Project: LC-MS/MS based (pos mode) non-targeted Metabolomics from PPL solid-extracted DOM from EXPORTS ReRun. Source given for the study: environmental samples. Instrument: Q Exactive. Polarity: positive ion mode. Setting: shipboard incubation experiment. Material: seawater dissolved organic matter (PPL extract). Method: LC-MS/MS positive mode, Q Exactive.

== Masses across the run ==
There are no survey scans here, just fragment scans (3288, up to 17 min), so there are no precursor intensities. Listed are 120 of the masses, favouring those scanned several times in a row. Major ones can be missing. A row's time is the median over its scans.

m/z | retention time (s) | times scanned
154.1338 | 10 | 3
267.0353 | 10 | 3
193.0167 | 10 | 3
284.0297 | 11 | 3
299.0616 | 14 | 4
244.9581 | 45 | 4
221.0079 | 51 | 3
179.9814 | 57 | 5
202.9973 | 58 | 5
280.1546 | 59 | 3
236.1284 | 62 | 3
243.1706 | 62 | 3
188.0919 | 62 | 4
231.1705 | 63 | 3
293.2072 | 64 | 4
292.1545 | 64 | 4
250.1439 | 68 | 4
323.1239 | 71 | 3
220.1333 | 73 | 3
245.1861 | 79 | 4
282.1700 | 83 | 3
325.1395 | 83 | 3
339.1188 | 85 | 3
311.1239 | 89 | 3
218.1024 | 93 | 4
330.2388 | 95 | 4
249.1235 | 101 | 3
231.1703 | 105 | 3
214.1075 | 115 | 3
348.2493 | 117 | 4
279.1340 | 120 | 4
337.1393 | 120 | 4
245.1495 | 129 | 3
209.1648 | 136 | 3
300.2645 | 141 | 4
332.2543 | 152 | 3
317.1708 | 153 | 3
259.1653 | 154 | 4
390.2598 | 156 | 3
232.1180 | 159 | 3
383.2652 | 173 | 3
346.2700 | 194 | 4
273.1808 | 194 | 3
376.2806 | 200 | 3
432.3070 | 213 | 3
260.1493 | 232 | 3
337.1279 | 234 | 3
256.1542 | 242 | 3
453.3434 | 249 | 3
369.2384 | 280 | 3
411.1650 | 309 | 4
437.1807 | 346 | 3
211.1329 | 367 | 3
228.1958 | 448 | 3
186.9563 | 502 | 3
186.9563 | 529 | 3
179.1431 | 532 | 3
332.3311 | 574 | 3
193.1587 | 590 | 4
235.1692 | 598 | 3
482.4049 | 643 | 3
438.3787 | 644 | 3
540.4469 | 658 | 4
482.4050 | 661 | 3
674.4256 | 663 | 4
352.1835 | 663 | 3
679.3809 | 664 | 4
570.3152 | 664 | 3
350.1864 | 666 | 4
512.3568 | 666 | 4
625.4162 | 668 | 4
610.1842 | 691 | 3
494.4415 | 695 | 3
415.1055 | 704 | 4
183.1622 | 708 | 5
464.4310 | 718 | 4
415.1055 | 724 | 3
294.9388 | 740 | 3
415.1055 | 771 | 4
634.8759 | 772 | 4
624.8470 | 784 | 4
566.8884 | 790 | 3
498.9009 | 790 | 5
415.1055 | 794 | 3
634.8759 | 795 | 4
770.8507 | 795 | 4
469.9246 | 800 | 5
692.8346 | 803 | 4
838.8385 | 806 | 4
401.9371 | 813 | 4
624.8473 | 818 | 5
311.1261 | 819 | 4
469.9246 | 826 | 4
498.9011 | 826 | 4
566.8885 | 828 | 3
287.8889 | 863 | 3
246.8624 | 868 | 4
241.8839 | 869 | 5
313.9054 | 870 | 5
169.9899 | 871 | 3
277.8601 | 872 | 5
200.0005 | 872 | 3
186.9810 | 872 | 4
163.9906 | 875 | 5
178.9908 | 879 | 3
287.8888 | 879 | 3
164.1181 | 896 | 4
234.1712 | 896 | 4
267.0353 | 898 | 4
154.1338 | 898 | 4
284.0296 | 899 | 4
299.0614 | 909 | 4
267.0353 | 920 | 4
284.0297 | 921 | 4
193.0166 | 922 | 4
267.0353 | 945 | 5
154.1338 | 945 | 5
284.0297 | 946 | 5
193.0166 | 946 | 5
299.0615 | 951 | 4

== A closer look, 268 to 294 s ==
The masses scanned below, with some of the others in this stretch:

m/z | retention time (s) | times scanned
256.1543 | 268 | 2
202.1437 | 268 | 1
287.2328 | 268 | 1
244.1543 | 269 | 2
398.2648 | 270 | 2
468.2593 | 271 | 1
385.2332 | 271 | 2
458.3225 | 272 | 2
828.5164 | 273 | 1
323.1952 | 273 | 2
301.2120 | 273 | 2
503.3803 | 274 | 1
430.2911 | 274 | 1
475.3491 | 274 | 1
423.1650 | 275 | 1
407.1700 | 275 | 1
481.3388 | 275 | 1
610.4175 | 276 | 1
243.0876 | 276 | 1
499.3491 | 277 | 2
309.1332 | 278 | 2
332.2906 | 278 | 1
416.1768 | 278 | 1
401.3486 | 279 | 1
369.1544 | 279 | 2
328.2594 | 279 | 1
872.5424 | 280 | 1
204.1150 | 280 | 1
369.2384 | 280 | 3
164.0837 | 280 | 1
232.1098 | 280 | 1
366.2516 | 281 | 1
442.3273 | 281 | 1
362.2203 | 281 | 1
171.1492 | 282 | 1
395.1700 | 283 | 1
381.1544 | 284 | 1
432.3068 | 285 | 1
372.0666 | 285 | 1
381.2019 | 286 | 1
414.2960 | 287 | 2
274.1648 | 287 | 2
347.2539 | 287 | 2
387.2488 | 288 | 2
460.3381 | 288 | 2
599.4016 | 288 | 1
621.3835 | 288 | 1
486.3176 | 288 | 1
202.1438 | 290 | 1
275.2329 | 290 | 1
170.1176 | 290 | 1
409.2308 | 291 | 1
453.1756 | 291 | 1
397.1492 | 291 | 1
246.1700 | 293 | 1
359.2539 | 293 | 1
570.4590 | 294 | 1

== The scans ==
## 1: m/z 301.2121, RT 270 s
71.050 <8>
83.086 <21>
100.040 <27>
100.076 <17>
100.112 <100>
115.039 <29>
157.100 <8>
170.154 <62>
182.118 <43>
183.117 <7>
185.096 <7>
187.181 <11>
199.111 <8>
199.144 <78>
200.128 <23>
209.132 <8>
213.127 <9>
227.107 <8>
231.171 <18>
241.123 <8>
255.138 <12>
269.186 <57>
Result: Ion C15H29N2O4+, likely [M+H]+ of C15H28N2O4; structure open.
Peaks:
  269.186 C14H25N2O3+ loss of CH4O
  231.171 C11H23N2O3+ loss of C4H6O
  200.128 C10H18NO3+ loss of C5H11NO
  199.144 C10H19N2O2+ loss of C5H10O2
  187.181 C10H23N2O+ loss of C5H6O3
  183.117 C14H15+
  182.118 C10H16NO2+ loss of C5H13NO2
  170.154 C10H20NO+ loss of C5H9NO3
  115.039 C5H7O3+ loss of C10H22N2O
  100.112 C6H14N+
  100.076 C5H10NO+
  100.040 C4H6NO2+
  83.086 C6H11+
  71.050 C4H7O+

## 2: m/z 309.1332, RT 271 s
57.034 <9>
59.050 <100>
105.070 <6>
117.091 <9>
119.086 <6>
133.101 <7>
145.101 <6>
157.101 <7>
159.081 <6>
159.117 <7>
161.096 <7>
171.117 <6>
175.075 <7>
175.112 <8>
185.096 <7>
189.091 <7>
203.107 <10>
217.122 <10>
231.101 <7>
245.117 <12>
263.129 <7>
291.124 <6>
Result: Ion C16H21O6+, likely [M+H]+ of C16H20O6; structure open.
Peaks:
  291.124 C16H19O5+ loss of H2O
  263.129 C15H19O4+ loss of CH2O2
  245.117 C15H17O3+ loss of CH2O2 + H2O
  231.101 C14H15O3+ loss of C2H6O3
  217.122 C14H17O2+ loss of C2H4O4
  203.107 C13H15O2+ loss of C3H6O4
  189.091 C12H13O2+ loss of C4H8O4
  185.096 C13H13O+ loss of C3H8O5
  175.112 C12H15O+ loss of C4H6O5
  175.075 C11H11O2+ loss of C5H10O4
  171.117 C13H15+ loss of C3H6O6
  161.096 C11H13O+ loss of C5H8O5
  159.117 C12H15+ loss of C4H6O6
  159.081 C11H11O+ loss of C5H10O5
  157.101 C12H13+ loss of C4H8O6
  145.101 C11H13+ loss of C5H8O6
  133.101 C10H13+ loss of C6H8O6
  119.086 C9H11+ loss of C7H10O6
  117.091 C6H13O2+ loss of C10H8O4
  105.070 C8H9+
  59.050 C3H7O+
  57.034 C3H5O+

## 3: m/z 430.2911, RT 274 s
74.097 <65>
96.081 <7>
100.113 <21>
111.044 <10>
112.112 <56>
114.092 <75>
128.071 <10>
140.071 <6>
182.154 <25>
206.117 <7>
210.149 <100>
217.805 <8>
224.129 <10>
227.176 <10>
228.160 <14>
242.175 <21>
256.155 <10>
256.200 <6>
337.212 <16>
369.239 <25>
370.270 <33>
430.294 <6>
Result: Tentative composition C21H40N3O6+.
Peaks:
  430.294 C21H40N3O6+ precursor
  369.239 C19H33N2O5+ loss of C2H7NO
  337.212 C18H29N2O4+
  256.155 C13H22NO4+ loss of C8H18N2O2
  242.175 C13H24NO3+ loss of C8H16N2O3
  228.160 C12H22NO3+
  227.176 C12H23N2O2+
  224.129 C12H18NO3+
  210.149 C12H20NO2+
  182.154 C11H20NO+
  140.071 C7H10NO2+
  128.071 C6H10NO2+
  114.092 C6H12NO+
  112.112 C7H14N+
  111.044 C6H7O2+
  100.113 C6H14N+
  96.081 C6H10N+
  74.097 C4H12N+

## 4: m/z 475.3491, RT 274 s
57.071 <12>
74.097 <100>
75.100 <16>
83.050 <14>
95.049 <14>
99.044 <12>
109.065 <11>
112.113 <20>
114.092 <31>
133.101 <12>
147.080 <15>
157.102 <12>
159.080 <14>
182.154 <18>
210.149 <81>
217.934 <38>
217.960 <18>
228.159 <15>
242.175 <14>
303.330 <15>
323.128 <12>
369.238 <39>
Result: Ion formula C23H47N4O6+; adduct and structure open. Another ion of the same compound would help confirm this.
Peaks:
  242.175 C13H24NO3+
  228.159 C12H22NO3+
  210.149 C12H20NO2+
  182.154 C11H20NO+
  159.080 C11H11O+
  157.102 C12H13+
  147.080 C10H11O+
  133.101 C10H13+
  114.092 C6H12NO+
  112.113 C7H14N+
  109.065 C7H9O+
  99.044 C5H7O2+
  95.049 C6H7O+
  83.050 C5H7O+
  74.097 C4H12N+
  57.071 C4H9+

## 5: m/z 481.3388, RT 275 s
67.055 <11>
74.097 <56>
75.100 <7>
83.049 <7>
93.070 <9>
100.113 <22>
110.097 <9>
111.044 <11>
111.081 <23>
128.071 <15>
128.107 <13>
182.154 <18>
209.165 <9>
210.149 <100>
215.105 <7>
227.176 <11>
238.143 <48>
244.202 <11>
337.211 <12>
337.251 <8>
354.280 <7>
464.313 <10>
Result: Tentative composition C25H45N4O5+. Another ion of the same compound would help confirm this.
Peaks:
  464.313 C25H42N3O5+ loss of NH3
  354.280 C24H36NO+
  244.202 C12H26N3O2+
  238.143 C11H18N4O2+•
  227.176 C12H23N2O2+
  210.149 C12H20NO2+
  209.165 C12H21N2O+
  182.154 C11H20NO+
  128.107 C7H14NO+
  128.071 C6H10NO2+
  111.081 C7H11O+
  111.044 C6H7O2+
  110.097 C7H12N+
  100.113 C6H14N+
  93.070 C7H9+
  83.049 C5H7O+
  74.097 C4H12N+
  67.055 C5H7+

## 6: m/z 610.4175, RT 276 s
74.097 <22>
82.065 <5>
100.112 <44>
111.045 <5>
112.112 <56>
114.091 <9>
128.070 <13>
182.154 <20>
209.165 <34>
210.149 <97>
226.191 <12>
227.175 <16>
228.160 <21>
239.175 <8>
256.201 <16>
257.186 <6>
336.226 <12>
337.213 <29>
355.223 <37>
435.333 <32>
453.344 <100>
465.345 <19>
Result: Small ions: 112.112 C7H14N+, 100.112 C6H14N+, 82.065 C5H8N+, 74.097 C4H12N+.

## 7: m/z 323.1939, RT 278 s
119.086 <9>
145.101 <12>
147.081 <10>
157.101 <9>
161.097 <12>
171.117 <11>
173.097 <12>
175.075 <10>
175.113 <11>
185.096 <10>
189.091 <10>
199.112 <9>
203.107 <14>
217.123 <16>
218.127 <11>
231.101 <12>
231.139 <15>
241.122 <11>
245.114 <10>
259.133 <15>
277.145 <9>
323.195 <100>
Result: Comes out with scan 1, and together they fit one molecule, C15H28N2O4, as [M+H]+ there and [M+Na]+ here. That would make the ion C15H28N2NaO4+.
Peaks:
  323.195 C15H28N2NaO4+ precursor
  231.139 C15H19O2+
  217.123 C14H17O2+
  203.107 C13H15O2+
  199.112 C14H15O+
  189.091 C12H13O2+
  185.096 C13H13O+
  175.113 C12H15O+
  175.075 C11H11O2+
  173.097 C12H13O+
  171.117 C13H15+
  161.097 C11H13O+
  157.101 C12H13+
  147.081 C10H11O+
  145.101 C11H13+
  119.086 C9H11+

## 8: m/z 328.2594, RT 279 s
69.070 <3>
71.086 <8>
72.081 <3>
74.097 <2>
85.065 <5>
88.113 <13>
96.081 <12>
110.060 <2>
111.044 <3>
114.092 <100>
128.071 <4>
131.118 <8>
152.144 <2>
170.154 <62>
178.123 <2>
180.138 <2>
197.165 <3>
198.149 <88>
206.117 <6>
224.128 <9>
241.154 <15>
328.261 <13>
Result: Ion C17H34N3O3+, likely [M+H]+ of C17H33N3O3; structure open.
Peaks:
  328.261 C17H34N3O3+ precursor
  241.154 C12H21N2O3+ loss of C5H13N
  198.149 C11H20NO2+ loss of C6H14N2O
  170.154 C10H20NO+ loss of C7H14N2O2
  131.118 C6H15N2O+ loss of C11H19NO2
  114.092 C6H12NO+
  96.081 C6H10N+
  88.113 C5H14N+
  85.065 C5H9O+
  71.086 C5H11+

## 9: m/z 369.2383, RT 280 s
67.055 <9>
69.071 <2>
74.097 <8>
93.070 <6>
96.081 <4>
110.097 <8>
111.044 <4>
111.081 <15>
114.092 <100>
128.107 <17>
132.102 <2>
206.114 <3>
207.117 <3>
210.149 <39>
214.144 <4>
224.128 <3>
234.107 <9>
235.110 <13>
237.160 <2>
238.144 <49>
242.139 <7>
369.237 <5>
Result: Ion C19H33N2O5+, likely [M+H]+ of C19H32N2O5; structure open.
Peaks:
  369.237 C19H33N2O5+ precursor
  242.139 C12H20NO4+ loss of C7H13NO
  238.144 C13H20NO3+ loss of C6H13NO2
  214.144 C11H20NO3+ loss of C8H13NO2
  210.149 C12H20NO2+ loss of C7H13NO3
  128.107 C7H14NO+
  114.092 C6H12NO+
  111.081 C7H11O+
  110.097 C7H12N+
  96.081 C6H10N+
  93.070 C7H9+
  74.097 C4H12N+
  67.055 C5H7+

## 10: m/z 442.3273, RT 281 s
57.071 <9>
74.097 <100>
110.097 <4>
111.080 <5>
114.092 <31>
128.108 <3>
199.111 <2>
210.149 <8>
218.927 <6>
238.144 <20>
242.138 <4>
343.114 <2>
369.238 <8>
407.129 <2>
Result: Tentative composition C23H44N3O5+. Another ion of the same compound would help confirm this.
Peaks:
  238.144 C13H20NO3+
  210.149 C12H20NO2+
  114.092 C6H12NO+
  111.080 C7H11O+
  74.097 C4H12N+
  57.071 C4H9+

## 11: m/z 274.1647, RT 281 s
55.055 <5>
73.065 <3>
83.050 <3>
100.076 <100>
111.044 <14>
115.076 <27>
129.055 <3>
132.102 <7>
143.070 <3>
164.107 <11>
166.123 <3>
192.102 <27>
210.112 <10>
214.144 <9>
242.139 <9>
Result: Ion formula C13H24NO5+; adduct and structure open. Class: Fatty Acyls.
Peaks:
  242.139 C12H20NO4+ loss of CH4O
  214.144 C11H20NO3+ loss of C2H4O2
  210.112 C11H16NO3+
  192.102 C11H14NO2+
  164.107 C10H14NO+
  132.102 C6H14NO2+ loss of C7H10O3
  115.076 C6H11O2+ loss of C7H13NO3
  111.044 C6H7O2+ loss of C7H17NO3
  100.076 C5H10NO+ loss of C8H14O4
  55.055 C4H7+

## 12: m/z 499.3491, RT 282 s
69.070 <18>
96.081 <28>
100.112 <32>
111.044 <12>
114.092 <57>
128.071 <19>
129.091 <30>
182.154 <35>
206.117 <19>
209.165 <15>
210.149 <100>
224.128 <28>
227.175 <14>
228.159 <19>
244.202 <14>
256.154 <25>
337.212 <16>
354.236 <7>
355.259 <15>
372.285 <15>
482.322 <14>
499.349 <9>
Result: Ion C25H47N4O6+, likely [M+H]+ of C25H46N4O6; structure open.
Peaks:
  499.349 C25H47N4O6+ precursor
  256.154 C13H22NO4+
  244.202 C12H26N3O2+
  228.159 C12H22NO3+
  227.175 C12H23N2O2+
  224.128 C12H18NO3+
  210.149 C12H20NO2+
  209.165 C12H21N2O+
  206.117 C12H16NO2+
  182.154 C11H20NO+
  129.091 C7H13O2+
  128.071 C6H10NO2+
  114.092 C6H12NO+
  111.044 C6H7O2+
  100.112 C6H14N+
  96.081 C6H10N+
  69.070 C5H9+

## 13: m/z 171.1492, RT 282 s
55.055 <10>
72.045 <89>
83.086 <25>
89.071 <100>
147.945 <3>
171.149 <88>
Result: Ion C9H19N2O+, likely [M+H]+ of C9H18N2O; structure open.
Peaks:
  171.149 C9H19N2O+ precursor
  89.071 C3H9N2O+ loss of C6H10
  83.086 C6H11+ loss of C3H8N2O
  72.045 C3H6NO+ loss of C6H13N
  55.055 C4H7+ loss of C5H12N2O
Ranked candidates for C9H18N2O [M+H]+:
  3-Cyclohexyl-1,1-dimethylurea, CN(C)C(=O)NC1CCCCC1, p=14%
  something else, p=86%

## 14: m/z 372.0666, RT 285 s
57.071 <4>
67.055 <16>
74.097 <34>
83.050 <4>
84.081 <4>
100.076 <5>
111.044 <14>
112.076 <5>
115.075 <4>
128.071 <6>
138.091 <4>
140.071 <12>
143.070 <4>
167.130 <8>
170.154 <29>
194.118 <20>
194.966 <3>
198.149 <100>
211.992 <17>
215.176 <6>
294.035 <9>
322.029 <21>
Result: Small ions: 140.071 C7H10NO2+, 128.071 C6H10NO2+, 111.044 C6H7O2+, 74.097 C4H12N+.

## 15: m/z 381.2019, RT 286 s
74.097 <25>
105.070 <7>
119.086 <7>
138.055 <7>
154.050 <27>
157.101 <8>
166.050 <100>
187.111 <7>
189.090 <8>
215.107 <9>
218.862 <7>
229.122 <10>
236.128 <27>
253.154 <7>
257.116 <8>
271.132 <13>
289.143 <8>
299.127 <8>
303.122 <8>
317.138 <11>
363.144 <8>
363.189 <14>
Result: Ion C19H29N2O6+, likely [M+H]+ of C19H28N2O6; structure open.
Peaks:
  236.128 C13H18NO3+ loss of C6H11NO3
  229.122 C15H17O2+ loss of C4H12N2O4
  215.107 C14H15O2+ loss of C5H14N2O4
  187.111 C13H15O+ loss of C6H14N2O5
  166.050 C8H8NO3+
  157.101 C12H13+
  154.050 C7H8NO3+
  138.055 C7H8NO2+
  119.086 C9H11+
  105.070 C8H9+
  74.097 C4H12N+

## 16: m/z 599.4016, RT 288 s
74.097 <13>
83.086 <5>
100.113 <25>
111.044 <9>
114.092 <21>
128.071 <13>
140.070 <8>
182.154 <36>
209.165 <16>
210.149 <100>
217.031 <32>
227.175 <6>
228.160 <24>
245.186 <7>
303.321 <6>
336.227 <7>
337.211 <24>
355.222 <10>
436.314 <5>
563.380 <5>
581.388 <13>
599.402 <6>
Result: [M+H]+ of C30H54N4O8; a weak lead is O=C(O)CCCCCNC(=O)CCCCCNC(=O)CCCCCNC(=O)CCCCCNC(=O)CCCCC(=O)O or something close to it. Class: Fatty Acyls.
Peaks:
  599.402 C30H55N4O8+ precursor
  563.380 C30H51N4O6+ loss of 2 H2O
  245.186 C12H25N2O3+
  228.160 C12H22NO3+
  210.149 C12H20NO2+
  209.165 C12H21N2O+
  182.154 C11H20NO+
  140.070 C7H10NO2+
  128.071 C6H10NO2+
  114.092 C6H12NO+
  111.044 C6H7O2+
  100.113 C6H14N+
  83.086 C6H11+
  74.097 C4H12N+
Ranked candidates for C30H54N4O8 [M+H]+:
  O=C(O)CCCCCNC(=O)CCCCCNC(=O)CCCCCNC(=O)CCCCCNC(=O)CCCCC(=O)O, p=13%
  something else, p=87%

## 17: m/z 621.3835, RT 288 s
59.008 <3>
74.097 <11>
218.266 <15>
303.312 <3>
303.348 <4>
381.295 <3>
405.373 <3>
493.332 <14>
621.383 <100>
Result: Appears at about the same time as scan 16, and the two masses fit one molecule, C30H54N4O8, as [M+H]+ there and [M+Na]+ here. That would make the ion C30H54N4NaO8+.

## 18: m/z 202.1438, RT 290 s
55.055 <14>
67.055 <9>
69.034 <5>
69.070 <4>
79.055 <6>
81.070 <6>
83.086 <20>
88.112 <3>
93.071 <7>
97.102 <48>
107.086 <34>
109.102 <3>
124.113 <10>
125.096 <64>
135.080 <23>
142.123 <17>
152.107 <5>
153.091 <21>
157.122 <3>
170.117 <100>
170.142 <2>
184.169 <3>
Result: Ion C10H20NO3+, likely [M+H]+ of C10H19NO3; structure open.
Peaks:
  170.117 C9H16NO2+ loss of CH4O
  153.091 C9H13O2+
  152.107 C9H14NO+
  142.123 C8H16NO+ loss of C2H4O2
  135.080 C9H11O+
  125.096 C8H13O+ loss of C2H7NO2
  124.113 C8H14N+ loss of C2H6O3
  107.086 C8H11+
  97.102 C7H13+ loss of C3H7NO3
  93.071 C7H9+
  83.086 C6H11+ loss of C4H9NO3
  81.070 C6H9+ loss of C4H11NO3
  79.055 C6H7+
  69.070 C5H9+ loss of C5H11NO3
  69.034 C4H5O+ loss of C6H15NO2
  67.055 C5H7+ loss of C5H13NO3
  55.055 C4H7+ loss of C6H13NO3
Ranked candidates for C10H19NO3 [M+H]+:
  methyl 9-amino-9-oxononanoate, COC(=O)CCCCCCCC(N)=O, p=42%
  10-amino-10-oxodecanoic acid, NC(=O)CCCCCCCCC(=O)O, p=3%
  8-amino-3,6-dimethyl-8-oxooctanoic acid, CC(CCC(C)CC(=O)O)CC(N)=O, p=3%
  something else, p=52%

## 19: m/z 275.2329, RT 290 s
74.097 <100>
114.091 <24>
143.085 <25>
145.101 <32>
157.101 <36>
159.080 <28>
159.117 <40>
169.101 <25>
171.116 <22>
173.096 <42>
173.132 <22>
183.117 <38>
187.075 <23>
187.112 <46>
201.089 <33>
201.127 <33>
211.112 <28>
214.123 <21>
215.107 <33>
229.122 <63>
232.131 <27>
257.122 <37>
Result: Small ions: 114.091 C6H12NO+, 74.097 C4H12N+.

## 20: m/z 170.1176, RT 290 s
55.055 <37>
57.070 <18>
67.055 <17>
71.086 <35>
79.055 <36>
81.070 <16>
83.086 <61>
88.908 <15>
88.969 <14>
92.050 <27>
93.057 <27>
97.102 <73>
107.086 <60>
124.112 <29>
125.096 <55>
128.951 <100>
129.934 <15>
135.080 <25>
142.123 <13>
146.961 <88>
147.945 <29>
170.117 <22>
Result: Ion formula C9H16NO2+; adduct and structure open. May be an in-source fragment.
Peaks:
  170.117 C9H16NO2+ precursor
  142.123 C8H16NO+ loss of CO
  135.080 C9H11O+ loss of H2O + NH3
  125.096 C8H13O+ loss of CH3NO
  124.112 C8H14N+ loss of CH2O2
  107.086 C8H11+ loss of CH5NO2
  97.102 C7H13+ loss of C2H3NO2
  93.057 C6H7N+•
  92.050 C6H6N+
  83.086 C6H11+ loss of C3H5NO2
  81.070 C6H9+ loss of C3H7NO2
  79.055 C6H7+ loss of C3H9NO2
  71.086 C5H11+ loss of C4H5NO2
  67.055 C5H7+ loss of C4H9NO2
  57.070 C4H9+ loss of C5H7NO2
  55.055 C4H7+ loss of C5H9NO2

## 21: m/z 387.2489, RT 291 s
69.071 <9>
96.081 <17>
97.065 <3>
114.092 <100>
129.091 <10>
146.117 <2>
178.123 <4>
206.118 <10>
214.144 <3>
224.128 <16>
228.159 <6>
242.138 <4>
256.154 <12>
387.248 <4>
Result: Ion C19H35N2O6+, likely [M+H]+ of C19H34N2O6; structure open.
Peaks:
  387.248 C19H35N2O6+ precursor
  256.154 C13H22NO4+ loss of C6H13NO2
  228.159 C12H22NO3+ loss of C7H13NO3
  224.128 C12H18NO3+ loss of C7H17NO3
  206.118 C12H16NO2+
  178.123 C11H16NO+
  129.091 C7H13O2+
  114.092 C6H12NO+
  96.081 C6H10N+
  69.071 C5H9+

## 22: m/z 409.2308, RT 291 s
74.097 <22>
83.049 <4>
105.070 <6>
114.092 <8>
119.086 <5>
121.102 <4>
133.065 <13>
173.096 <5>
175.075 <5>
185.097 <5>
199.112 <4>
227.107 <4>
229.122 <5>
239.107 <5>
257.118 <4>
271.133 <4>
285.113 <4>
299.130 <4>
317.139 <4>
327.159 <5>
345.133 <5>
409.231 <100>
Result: Elutes with scan 21, and together they fit one molecule, C19H34N2O6, as [M+H]+ there and [M+Na]+ here. The ion is then C19H34N2NaO6+.
Peaks:
  409.231 C19H34N2NaO6+ precursor
  271.133 C17H19O3+
  257.118 C16H17O3+
  239.107 C16H15O2+
  199.112 C14H15O+
  185.097 C13H13O+
  175.075 C11H11O2+
  173.096 C12H13O+
  133.065 C9H9O+
  121.102 C9H13+
  119.086 C9H11+
  114.092 C6H12NO+
  105.070 C8H9+
  83.049 C5H7O+
  74.097 C4H12N+

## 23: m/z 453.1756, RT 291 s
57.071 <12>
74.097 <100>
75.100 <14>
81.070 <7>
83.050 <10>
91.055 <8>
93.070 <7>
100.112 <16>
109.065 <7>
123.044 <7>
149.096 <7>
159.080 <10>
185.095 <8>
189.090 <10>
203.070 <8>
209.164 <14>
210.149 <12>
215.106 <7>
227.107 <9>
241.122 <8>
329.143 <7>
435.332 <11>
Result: Tentative composition C22H29O10+. Another ion of the same compound would help confirm this. Much of the strong signal is not assigned to this ion.

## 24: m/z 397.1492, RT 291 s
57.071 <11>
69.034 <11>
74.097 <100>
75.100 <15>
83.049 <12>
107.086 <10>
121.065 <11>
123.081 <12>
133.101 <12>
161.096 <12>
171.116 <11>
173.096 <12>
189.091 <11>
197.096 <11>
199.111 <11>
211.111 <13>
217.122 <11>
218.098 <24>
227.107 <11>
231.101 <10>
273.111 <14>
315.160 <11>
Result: Ion C19H25O9+, likely [M+H]+ of C19H24O9; structure open.

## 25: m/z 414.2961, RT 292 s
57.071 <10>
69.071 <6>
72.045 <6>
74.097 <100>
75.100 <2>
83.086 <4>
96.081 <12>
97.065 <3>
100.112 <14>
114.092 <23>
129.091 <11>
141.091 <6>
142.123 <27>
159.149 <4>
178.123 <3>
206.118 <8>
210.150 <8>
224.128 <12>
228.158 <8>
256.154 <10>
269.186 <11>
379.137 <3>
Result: Tentative composition C21H40N3O5+. Another ion of the same compound would help confirm this.
Peaks:
  269.186 C14H25N2O3+ loss of C7H15NO2
  256.154 C13H22NO4+ loss of C8H18N2O
  224.128 C12H18NO3+ loss of C9H22N2O2
  210.150 C12H20NO2+
  206.118 C12H16NO2+
  159.149 C8H19N2O+
  142.123 C8H16NO+
  141.091 C8H13O2+
  129.091 C7H13O2+
  114.092 C6H12NO+
  100.112 C6H14N+
  96.081 C6H10N+
  83.086 C6H11+
  74.097 C4H12N+
  72.045 C3H6NO+
  69.071 C5H9+
  57.071 C4H9+

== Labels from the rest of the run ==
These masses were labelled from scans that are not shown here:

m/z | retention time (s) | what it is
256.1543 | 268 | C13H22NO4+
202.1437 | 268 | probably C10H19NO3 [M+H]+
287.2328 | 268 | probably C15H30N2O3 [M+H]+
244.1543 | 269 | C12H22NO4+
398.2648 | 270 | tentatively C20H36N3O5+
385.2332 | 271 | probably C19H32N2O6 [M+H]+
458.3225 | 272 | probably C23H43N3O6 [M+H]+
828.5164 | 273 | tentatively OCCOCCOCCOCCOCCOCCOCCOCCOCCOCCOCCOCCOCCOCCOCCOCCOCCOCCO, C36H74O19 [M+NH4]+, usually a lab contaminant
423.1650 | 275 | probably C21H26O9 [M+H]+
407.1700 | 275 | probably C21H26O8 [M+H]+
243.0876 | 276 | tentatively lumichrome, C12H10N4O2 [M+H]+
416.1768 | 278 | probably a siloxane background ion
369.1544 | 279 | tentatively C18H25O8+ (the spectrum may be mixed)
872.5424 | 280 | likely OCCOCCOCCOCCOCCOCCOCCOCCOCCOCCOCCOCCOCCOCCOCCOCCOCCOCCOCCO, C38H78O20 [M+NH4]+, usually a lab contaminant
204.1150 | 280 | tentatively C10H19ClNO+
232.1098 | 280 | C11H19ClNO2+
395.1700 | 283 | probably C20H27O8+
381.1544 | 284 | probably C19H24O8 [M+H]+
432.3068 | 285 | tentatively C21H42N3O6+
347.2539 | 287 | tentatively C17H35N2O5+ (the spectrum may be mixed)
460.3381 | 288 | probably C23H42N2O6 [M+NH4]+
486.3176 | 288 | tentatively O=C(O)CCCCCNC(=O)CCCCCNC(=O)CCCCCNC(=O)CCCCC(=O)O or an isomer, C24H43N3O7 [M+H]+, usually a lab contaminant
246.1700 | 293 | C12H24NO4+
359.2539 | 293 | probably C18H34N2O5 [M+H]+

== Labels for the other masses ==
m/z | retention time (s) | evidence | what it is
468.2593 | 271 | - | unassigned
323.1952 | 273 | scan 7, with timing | probably [M+Na]+ of the molecule that gives 301.2120 (C15H28N2O4)
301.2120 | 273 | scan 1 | probably C15H28N2O4 [M+H]+
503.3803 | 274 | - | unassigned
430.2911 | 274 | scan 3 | tentatively C21H40N3O6+
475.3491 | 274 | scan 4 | probably C23H47N4O6+
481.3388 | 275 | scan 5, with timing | probably [M+H-H2O]+ of the molecule that gives 499.3491 (C25H46N4O6)
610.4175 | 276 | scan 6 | unassigned
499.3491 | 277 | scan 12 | probably C25H46N4O6 [M+H]+
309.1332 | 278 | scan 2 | probably C16H20O6 [M+H]+
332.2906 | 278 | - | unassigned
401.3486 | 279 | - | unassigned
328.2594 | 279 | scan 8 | probably C17H33N3O3 [M+H]+
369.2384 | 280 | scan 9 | probably C19H32N2O5 [M+H]+
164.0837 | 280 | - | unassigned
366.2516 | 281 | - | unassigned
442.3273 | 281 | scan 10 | tentatively C23H44N3O5+
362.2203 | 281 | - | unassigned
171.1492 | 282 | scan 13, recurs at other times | probably C9H18N2O [M+H]+ (perhaps background, or a peak's tail)
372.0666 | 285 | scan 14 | unassigned
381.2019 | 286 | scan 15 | probably C19H28N2O6 [M+H]+
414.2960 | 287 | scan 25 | tentatively C21H40N3O5+
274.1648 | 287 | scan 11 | C13H24NO5+
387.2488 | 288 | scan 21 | probably C19H34N2O6 [M+H]+
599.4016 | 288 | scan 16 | tentatively O=C(O)CCCCCNC(=O)CCCCCNC(=O)CCCCCNC(=O)CCCCCNC(=O)CCCCC(=O)O or an isomer, C30H54N4O8 [M+H]+, usually a lab contaminant
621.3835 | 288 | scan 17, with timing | probably [M+Na]+ of the molecule that gives 599.4016 (C30H54N4O8), usually a lab contaminant
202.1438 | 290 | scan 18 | probably C10H19NO3 [M+H]+
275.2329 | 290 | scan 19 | unassigned
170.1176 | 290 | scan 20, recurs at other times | C9H16NO2+ (perhaps background, or a peak's tail)
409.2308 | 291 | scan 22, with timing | probably [M+Na]+ of the molecule that gives 387.2488 (C19H34N2O6)
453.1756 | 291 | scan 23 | tentatively C22H29O10+ (the spectrum may be mixed)
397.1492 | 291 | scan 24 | probably C19H24O9 [M+H]+
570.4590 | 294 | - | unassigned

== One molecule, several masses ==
- At 273 s, 2 masses probably come from one molecule, C15H28N2O4: 301.2120 [M+H]+ and 323.1952 [M+Na]+.
- At 277 s, 2 masses probably come from one molecule, C25H46N4O6: 499.3491 [M+H]+ and 481.3388 [M+H-H2O]+.
- At 288 s, 2 masses probably come from one molecule, C19H34N2O6: 387.2488 [M+H]+ and 409.2308 [M+Na]+.
- At 288 s, 2 masses probably come from one molecule, tentatively O=C(O)CCCCCNC(=O)CCCCCNC(=O)CCCCCNC(=O)CCCCCNC(=O)CCCCC(=O)O or an isomer (C30H54N4O8), usually a lab contaminant: 599.4016 [M+H]+ and 621.3835 [M+Na]+.